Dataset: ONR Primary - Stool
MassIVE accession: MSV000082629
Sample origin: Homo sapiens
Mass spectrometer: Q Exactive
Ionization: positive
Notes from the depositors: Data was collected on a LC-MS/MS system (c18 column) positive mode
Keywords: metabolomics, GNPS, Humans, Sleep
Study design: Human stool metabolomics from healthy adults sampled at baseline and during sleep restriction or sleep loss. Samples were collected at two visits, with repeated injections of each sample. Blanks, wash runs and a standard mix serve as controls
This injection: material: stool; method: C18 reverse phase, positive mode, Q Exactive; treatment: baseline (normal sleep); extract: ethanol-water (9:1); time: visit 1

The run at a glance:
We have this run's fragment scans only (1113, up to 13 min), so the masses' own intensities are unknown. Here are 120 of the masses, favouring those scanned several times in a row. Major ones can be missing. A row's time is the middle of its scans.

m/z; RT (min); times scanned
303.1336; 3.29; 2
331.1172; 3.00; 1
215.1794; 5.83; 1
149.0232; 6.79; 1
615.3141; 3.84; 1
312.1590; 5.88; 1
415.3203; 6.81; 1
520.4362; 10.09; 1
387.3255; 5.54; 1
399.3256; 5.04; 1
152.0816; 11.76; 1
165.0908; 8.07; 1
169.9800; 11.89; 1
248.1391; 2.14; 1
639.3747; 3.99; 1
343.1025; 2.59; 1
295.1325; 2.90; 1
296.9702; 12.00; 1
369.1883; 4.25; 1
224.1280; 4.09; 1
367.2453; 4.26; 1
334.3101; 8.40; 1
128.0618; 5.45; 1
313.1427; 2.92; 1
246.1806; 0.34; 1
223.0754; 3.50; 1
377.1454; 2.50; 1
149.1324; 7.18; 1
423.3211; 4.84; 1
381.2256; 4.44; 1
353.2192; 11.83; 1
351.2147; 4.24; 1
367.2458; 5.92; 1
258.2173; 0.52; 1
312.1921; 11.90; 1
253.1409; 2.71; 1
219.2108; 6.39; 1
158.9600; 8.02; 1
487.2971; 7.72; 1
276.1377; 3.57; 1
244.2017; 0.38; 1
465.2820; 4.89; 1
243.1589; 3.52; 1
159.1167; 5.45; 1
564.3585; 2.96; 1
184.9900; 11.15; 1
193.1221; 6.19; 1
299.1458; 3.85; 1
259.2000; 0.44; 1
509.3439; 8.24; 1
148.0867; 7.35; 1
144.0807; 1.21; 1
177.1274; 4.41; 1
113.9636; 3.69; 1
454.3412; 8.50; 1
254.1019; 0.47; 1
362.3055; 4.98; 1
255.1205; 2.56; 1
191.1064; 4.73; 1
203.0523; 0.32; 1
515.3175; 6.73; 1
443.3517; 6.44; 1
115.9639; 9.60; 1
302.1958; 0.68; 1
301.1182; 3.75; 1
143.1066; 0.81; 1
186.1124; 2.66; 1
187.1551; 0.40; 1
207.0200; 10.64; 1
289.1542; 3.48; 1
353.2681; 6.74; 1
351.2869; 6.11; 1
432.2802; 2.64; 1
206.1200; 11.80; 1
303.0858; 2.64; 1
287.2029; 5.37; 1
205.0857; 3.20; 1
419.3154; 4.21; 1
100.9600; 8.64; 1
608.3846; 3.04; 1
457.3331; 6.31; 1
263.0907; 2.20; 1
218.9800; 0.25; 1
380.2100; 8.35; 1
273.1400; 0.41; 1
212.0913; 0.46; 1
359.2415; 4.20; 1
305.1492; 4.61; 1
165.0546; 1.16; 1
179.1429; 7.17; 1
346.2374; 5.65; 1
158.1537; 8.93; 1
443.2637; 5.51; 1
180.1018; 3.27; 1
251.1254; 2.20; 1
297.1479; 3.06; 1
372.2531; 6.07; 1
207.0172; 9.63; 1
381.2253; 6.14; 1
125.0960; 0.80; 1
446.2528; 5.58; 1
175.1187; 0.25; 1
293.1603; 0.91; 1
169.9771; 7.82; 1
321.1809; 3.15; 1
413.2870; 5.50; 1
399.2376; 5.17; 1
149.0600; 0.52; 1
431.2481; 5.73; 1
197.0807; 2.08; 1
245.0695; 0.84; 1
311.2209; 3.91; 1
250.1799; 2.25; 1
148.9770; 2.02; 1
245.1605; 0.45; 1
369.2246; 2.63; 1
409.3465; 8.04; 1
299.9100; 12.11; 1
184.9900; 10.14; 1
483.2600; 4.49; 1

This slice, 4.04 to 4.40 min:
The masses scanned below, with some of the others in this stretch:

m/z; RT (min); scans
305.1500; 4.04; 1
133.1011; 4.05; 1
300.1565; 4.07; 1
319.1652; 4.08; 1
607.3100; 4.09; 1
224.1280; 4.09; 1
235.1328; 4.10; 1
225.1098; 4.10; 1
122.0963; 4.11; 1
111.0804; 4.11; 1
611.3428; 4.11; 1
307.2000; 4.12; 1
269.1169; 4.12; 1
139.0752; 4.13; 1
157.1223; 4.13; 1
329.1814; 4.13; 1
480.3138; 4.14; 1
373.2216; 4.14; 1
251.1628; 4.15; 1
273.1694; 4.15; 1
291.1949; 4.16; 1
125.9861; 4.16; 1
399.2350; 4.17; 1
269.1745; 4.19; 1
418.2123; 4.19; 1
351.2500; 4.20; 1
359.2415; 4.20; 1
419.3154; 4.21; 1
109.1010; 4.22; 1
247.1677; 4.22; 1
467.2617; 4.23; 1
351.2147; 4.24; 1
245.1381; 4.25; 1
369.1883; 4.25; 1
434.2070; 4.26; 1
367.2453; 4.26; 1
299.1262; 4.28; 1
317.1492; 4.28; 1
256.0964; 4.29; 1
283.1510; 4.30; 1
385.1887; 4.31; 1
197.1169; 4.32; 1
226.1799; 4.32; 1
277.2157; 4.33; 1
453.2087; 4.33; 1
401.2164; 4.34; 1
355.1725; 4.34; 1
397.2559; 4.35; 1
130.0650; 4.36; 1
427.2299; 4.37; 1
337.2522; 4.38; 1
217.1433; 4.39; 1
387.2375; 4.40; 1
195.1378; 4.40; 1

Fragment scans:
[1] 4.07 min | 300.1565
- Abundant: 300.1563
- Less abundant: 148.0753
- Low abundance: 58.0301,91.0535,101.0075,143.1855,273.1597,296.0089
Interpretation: Best ion formula, uncertain: C16H23NNaO3+.
Peak assignments: m/z 300.1563 precursor; m/z 148.0753 C9H10NO+; m/z 91.0535 C7H7+

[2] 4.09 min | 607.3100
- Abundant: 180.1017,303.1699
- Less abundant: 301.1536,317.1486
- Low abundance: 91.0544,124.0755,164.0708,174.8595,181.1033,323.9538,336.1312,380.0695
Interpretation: Ion C33H43N4O7+, likely [M+H]+ of C33H42N4O7; structure open. Likely class: Tetrapyrroles and derivatives.
Peak assignments: m/z 317.1486 C17H21N2O4+; m/z 303.1699 C17H23N2O3+; m/z 301.1536 C17H21N2O3+; m/z 180.1017 C10H14NO2+; m/z 164.0708 C9H10NO2+; m/z 124.0755 C7H10NO+

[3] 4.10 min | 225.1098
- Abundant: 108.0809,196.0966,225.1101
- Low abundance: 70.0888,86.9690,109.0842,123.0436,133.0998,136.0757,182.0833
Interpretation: Best ion formula, uncertain: C10H18NaO4+. This ion alone may not settle the call.

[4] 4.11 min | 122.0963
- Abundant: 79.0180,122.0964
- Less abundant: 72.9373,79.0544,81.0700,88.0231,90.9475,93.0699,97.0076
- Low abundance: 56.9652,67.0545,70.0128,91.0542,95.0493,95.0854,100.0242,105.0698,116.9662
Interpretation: Composition C8H12N+; not identified further.

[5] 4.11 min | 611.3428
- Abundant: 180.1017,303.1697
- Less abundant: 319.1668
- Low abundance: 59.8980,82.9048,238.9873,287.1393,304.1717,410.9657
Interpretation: Ion C33H47N4O7+, likely [M+H]+ of C33H46N4O7; structure open. Likely class: Tetrapyrroles and derivatives. A better scan would help confirm this.
Peak assignments: m/z 319.1668 C20H21N3O+•; m/z 303.1697 C17H23N2O3+; m/z 287.1393 C16H19N2O3+; m/z 180.1017 C10H14NO2+

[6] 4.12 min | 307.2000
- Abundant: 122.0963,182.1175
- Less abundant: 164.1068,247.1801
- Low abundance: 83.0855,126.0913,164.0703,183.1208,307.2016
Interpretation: Best ion formula, uncertain: C17H27N2O3+.
Peak assignments: m/z 307.2016 precursor; m/z 247.1801 C15H23N2O+; m/z 182.1175 C10H16NO2+; m/z 164.1068 C10H14NO+; m/z 164.0703 C9H10NO2+; m/z 126.0913 C7H12NO+; m/z 122.0963 C8H12N+; m/z 83.0855 C6H11+

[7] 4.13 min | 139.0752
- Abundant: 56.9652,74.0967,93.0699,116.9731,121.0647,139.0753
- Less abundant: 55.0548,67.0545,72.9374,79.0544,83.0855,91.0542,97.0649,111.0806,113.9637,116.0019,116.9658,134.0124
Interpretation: Composition C8H11O2+; not identified further. Much of the strong signal is not assigned to this ion.

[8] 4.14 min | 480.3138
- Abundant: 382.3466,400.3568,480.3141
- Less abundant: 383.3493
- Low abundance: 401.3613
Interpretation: Ion C27H46NO4S+, likely [M+H]+ of C27H45NO4S; structure open. Likely class: Steroids and steroid derivatives.
Peak assignments: m/z 480.3141 precursor; m/z 400.3568 C27H46NO+; m/z 382.3466 C27H44N+

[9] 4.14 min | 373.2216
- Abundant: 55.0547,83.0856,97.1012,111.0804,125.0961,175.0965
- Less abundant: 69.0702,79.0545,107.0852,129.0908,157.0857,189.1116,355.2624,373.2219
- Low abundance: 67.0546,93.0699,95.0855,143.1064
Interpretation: Best ion formula, uncertain: C19H33O7+.
Peak assignments: m/z 373.2219 precursor; m/z 189.1116 C9H17O4+; m/z 175.0965 C8H15O4+; m/z 157.0857 C8H13O3+; m/z 143.1064 C8H15O2+; m/z 129.0908 C7H13O2+; m/z 125.0961 C8H13O+; m/z 111.0804 C7H11O+; m/z 107.0852 C8H11+; m/z 97.1012 C7H13+; m/z 95.0855 C7H11+; m/z 93.0699 C7H9+; m/z 83.0856 C6H11+; m/z 79.0545 C6H7+; m/z 69.0702 C5H9+; m/z 67.0546 C5H7+; m/z 55.0547 C4H7+

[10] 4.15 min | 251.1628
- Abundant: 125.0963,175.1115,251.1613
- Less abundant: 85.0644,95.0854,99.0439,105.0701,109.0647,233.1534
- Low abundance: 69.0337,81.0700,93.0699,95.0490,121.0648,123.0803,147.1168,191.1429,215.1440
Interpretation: Mass differences fit H2O to 233.1534, C2H4O2 to 191.1429. Fragments with one fitting formula: 147.1168 C11H15+, 125.0963 C8H13O+, 123.0803 C8H11O+, 121.0648 C8H9O+, 109.0647 C7H9O+, 105.0701 C8H9+, 99.0439 C5H7O2+, 95.0854 C7H11+, 95.0490 C6H7O+, 93.0699 C7H9+, 81.0700 C6H9+, 69.0337 C4H5O+. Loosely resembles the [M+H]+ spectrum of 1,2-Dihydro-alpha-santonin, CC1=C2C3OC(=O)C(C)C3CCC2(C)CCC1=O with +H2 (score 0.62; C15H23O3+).

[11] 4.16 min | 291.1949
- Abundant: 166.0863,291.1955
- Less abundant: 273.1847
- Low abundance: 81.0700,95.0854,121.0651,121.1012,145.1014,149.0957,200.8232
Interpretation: Composition C18H27O3+; not identified further.

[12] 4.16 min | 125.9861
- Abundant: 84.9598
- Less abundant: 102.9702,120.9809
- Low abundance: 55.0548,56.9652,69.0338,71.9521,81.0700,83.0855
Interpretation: Reads as calcium adduct ion (CaC3H4NO2+).

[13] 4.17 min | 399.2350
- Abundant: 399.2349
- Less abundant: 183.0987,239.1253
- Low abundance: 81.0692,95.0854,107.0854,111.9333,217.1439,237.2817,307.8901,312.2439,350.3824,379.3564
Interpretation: Best ion formula, uncertain: C19H36NaO7+.
Peak assignments: m/z 399.2349 precursor; m/z 239.1253 C11H20NaO4+; m/z 217.1439 C11H21O4+; m/z 183.0987 C8H16NaO3+; m/z 107.0854 C8H11+; m/z 95.0854 C7H11+; m/z 81.0692 C6H9+

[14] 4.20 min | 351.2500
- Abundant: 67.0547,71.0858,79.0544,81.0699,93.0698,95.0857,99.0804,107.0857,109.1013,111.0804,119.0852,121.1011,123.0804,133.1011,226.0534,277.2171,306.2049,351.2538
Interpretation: Fragments with one fitting formula: 133.1011 C10H13+, 123.0804 C8H11O+, 121.1011 C9H13+, 119.0852 C9H11+, 111.0804 C7H11O+, 109.1013 C8H13+, 107.0857 C8H11+, 99.0804 C6H11O+, 95.0857 C7H11+, 93.0698 C7H9+, 81.0699 C6H9+, 79.0544 C6H7+, 71.0858 C5H11+, 67.0547 C5H7+. Formula candidates: C19H36NaO4+, score 0.12.

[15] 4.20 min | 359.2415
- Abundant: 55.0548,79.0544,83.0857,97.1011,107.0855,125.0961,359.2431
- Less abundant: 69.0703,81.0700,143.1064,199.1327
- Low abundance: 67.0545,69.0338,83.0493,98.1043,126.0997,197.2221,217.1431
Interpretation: Fragments with one fitting formula: 143.1064 C8H15O2+, 125.0961 C8H13O+, 107.0855 C8H11+, 97.1011 C7H13+, 83.0857 C6H11+, 83.0493 C5H7O+, 81.0700 C6H9+, 79.0544 C6H7+, 69.0703 C5H9+, 69.0338 C4H5O+, 67.0545 C5H7+, 55.0548 C4H7+. Formula candidates: C19H35O6+, score 0.39.

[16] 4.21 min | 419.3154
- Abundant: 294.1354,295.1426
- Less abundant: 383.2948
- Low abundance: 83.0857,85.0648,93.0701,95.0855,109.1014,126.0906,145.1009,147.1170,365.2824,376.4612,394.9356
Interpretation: Best ion formula, uncertain: C26H43O4+. Much of the strong signal is not assigned to this ion.

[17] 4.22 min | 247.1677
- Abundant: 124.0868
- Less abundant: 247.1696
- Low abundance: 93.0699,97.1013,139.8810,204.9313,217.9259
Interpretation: The ion at 124.0868 would be the monomer if this is a proton-bound dimer. Fragments with one fitting formula: 124.0868 C6H10N3+, 97.1013 C7H13+, 93.0699 C7H9+.

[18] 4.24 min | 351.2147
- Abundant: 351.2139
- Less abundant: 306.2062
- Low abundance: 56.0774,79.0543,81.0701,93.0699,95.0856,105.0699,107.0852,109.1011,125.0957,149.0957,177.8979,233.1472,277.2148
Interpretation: Mass differences fit C2H2O3 to 277.2148. Fragments with one fitting formula: 125.0957 C8H13O+, 109.1011 C8H13+, 107.0852 C8H11+, 105.0699 C8H9+, 95.0856 C7H11+, 93.0699 C7H9+, 81.0701 C6H9+, 79.0543 C6H7+.

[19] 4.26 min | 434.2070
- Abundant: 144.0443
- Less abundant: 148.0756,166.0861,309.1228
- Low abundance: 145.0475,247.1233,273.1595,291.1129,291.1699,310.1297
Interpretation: Ion C25H28N3O4+, likely [M+H]+ of C25H27N3O4; structure open.
Peak assignments: m/z 309.1228 C18H17N2O3+; m/z 291.1699 C16H23N2O3+; m/z 291.1129 C18H15N2O2+; m/z 273.1595 C16H21N2O2+; m/z 247.1233 C17H15N2+; m/z 166.0861 C9H12NO2+; m/z 148.0756 C9H10NO+; m/z 144.0443 C9H6NO+

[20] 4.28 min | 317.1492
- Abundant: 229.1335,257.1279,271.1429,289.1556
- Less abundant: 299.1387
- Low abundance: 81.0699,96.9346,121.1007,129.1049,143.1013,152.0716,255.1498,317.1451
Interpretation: Ion C17H21N2O4+, likely [M+H]+ of C17H20N2O4; structure open. Likely class: Tetrapyrroles and derivatives.
Peak assignments: m/z 299.1387 C17H19N2O3+; m/z 289.1556 C16H21N2O3+; m/z 257.1279 C15H17N2O2+; m/z 255.1498 C16H19N2O+; m/z 229.1335 C14H17N2O+; m/z 121.1007 C9H13+; m/z 81.0699 C6H9+
Ranked candidates for C17H20N2O4 [M+H]+: CCC1=C(C)C(=O)NC1=Cc1[nH]c(C=O)c(CCC(=O)O)c1C (in silico) 11%; CCC1=C(C)C(=Cc2[nH]c(C=O)c(CCC(=O)O)c2C)NC1=O (in silico) 5%; not listed 84%

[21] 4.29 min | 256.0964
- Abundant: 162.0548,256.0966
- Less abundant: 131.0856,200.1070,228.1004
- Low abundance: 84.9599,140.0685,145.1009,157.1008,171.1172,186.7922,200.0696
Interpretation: Ion C15H14NO3+, likely [M+H]+ of C15H13NO3; structure open.
Peak assignments: m/z 256.0966 precursor; m/z 200.1070 C13H14NO+; m/z 162.0548 C9H8NO2+; m/z 157.1008 C12H13+; m/z 131.0856 C10H11+

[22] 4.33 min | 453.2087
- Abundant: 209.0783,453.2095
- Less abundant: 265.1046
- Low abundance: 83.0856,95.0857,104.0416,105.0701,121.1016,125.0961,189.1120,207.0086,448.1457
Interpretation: Ion C21H34NaO9+, likely [M+Na]+ of C21H34O9; structure open.
Peak assignments: m/z 453.2095 precursor; m/z 265.1046 C12H18NaO5+; m/z 209.0783 C9H14NaO4+; m/z 189.1120 C9H17O4+; m/z 125.0961 C8H13O+; m/z 121.1016 C9H13+; m/z 105.0701 C8H9+; m/z 95.0857 C7H11+; m/z 83.0856 C6H11+

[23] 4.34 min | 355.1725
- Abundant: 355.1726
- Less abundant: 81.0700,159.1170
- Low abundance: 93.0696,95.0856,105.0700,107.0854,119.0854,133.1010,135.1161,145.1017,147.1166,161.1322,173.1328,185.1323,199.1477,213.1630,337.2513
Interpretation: Best ion formula, uncertain: C16H28NaO7+. This ion alone may not settle the call.
Peak assignments: m/z 355.1726 precursor; m/z 199.1477 C15H19+; m/z 185.1323 C14H17+; m/z 173.1328 C13H17+; m/z 161.1322 C12H17+; m/z 159.1170 C12H15+; m/z 147.1166 C11H15+; m/z 145.1017 C11H13+; m/z 135.1161 C10H15+; m/z 133.1010 C10H13+; m/z 119.0854 C9H11+; m/z 107.0854 C8H11+; m/z 105.0700 C8H9+; m/z 95.0856 C7H11+; m/z 93.0696 C7H9+; m/z 81.0700 C6H9+

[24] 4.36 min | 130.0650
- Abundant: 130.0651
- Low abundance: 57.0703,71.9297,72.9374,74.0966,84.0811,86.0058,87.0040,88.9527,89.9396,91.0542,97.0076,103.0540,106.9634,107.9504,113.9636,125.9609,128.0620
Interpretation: Best ion formula, uncertain: C9H8N+. This spectrum alone may not be enough to confirm it.

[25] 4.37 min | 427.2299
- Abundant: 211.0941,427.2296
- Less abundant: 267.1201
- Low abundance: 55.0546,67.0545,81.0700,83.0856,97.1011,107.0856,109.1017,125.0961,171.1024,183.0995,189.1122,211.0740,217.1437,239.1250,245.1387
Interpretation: Best ion formula, uncertain: C20H36NaO8+.
Peak assignments: m/z 427.2296 precursor; m/z 267.1201 C12H20NaO5+; m/z 245.1387 C12H21O5+; m/z 239.1250 C11H20NaO4+; m/z 217.1437 C11H21O4+; m/z 211.0941 C9H16NaO4+; m/z 189.1122 C9H17O4+; m/z 183.0995 C8H16NaO3+; m/z 125.0961 C8H13O+; m/z 107.0856 C8H11+; m/z 97.1011 C7H13+; m/z 83.0856 C6H11+; m/z 55.0546 C4H7+

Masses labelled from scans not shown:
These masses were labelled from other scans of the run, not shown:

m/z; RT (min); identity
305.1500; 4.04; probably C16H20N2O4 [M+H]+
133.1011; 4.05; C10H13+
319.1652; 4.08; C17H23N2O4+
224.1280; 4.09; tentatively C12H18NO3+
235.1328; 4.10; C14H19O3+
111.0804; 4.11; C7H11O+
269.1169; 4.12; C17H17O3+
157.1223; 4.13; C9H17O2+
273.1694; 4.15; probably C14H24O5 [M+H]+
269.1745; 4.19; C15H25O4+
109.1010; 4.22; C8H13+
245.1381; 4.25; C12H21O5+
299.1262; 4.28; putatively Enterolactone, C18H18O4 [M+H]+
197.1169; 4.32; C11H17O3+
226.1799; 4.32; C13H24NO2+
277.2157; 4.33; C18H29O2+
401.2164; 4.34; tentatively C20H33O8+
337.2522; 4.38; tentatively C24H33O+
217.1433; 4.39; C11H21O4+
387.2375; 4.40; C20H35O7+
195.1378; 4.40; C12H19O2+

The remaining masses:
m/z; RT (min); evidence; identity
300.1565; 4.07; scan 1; tentatively C16H23NNaO3+
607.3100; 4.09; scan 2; probably C33H42N4O7 [M+H]+
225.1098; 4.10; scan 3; tentatively C10H18NaO4+
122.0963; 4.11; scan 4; probably C8H12N+
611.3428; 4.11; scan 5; probably C33H46N4O7 [M+H]+
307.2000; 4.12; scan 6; tentatively C17H27N2O3+
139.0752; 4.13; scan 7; probably C8H11O2+ (the spectrum may be mixed)
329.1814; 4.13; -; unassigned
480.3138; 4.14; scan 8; probably C27H45NO4S [M+H]+
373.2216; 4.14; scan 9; tentatively C19H33O7+
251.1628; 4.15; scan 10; unassigned
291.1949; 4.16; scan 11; probably C18H27O3+
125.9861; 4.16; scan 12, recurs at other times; probably a calcium adduct ion (perhaps background, or a peak's tail)
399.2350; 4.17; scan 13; tentatively C19H36NaO7+
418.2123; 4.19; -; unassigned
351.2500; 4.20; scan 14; unassigned
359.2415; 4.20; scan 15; unassigned
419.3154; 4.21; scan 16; tentatively C26H43O4+ (the spectrum may be mixed)
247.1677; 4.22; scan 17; unassigned
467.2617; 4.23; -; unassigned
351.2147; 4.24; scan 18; unassigned
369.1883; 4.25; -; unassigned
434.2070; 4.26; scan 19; probably C25H27N3O4 [M+H]+
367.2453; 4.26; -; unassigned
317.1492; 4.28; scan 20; probably C17H20N2O4 [M+H]+
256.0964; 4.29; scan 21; probably C15H13NO3 [M+H]+
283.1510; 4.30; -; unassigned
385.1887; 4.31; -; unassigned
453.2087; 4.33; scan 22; probably C21H34O9 [M+Na]+
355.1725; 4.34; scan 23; tentatively C16H28NaO7+
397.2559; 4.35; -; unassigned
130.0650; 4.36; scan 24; tentatively C9H8N+
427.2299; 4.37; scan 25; tentatively C20H36NaO8+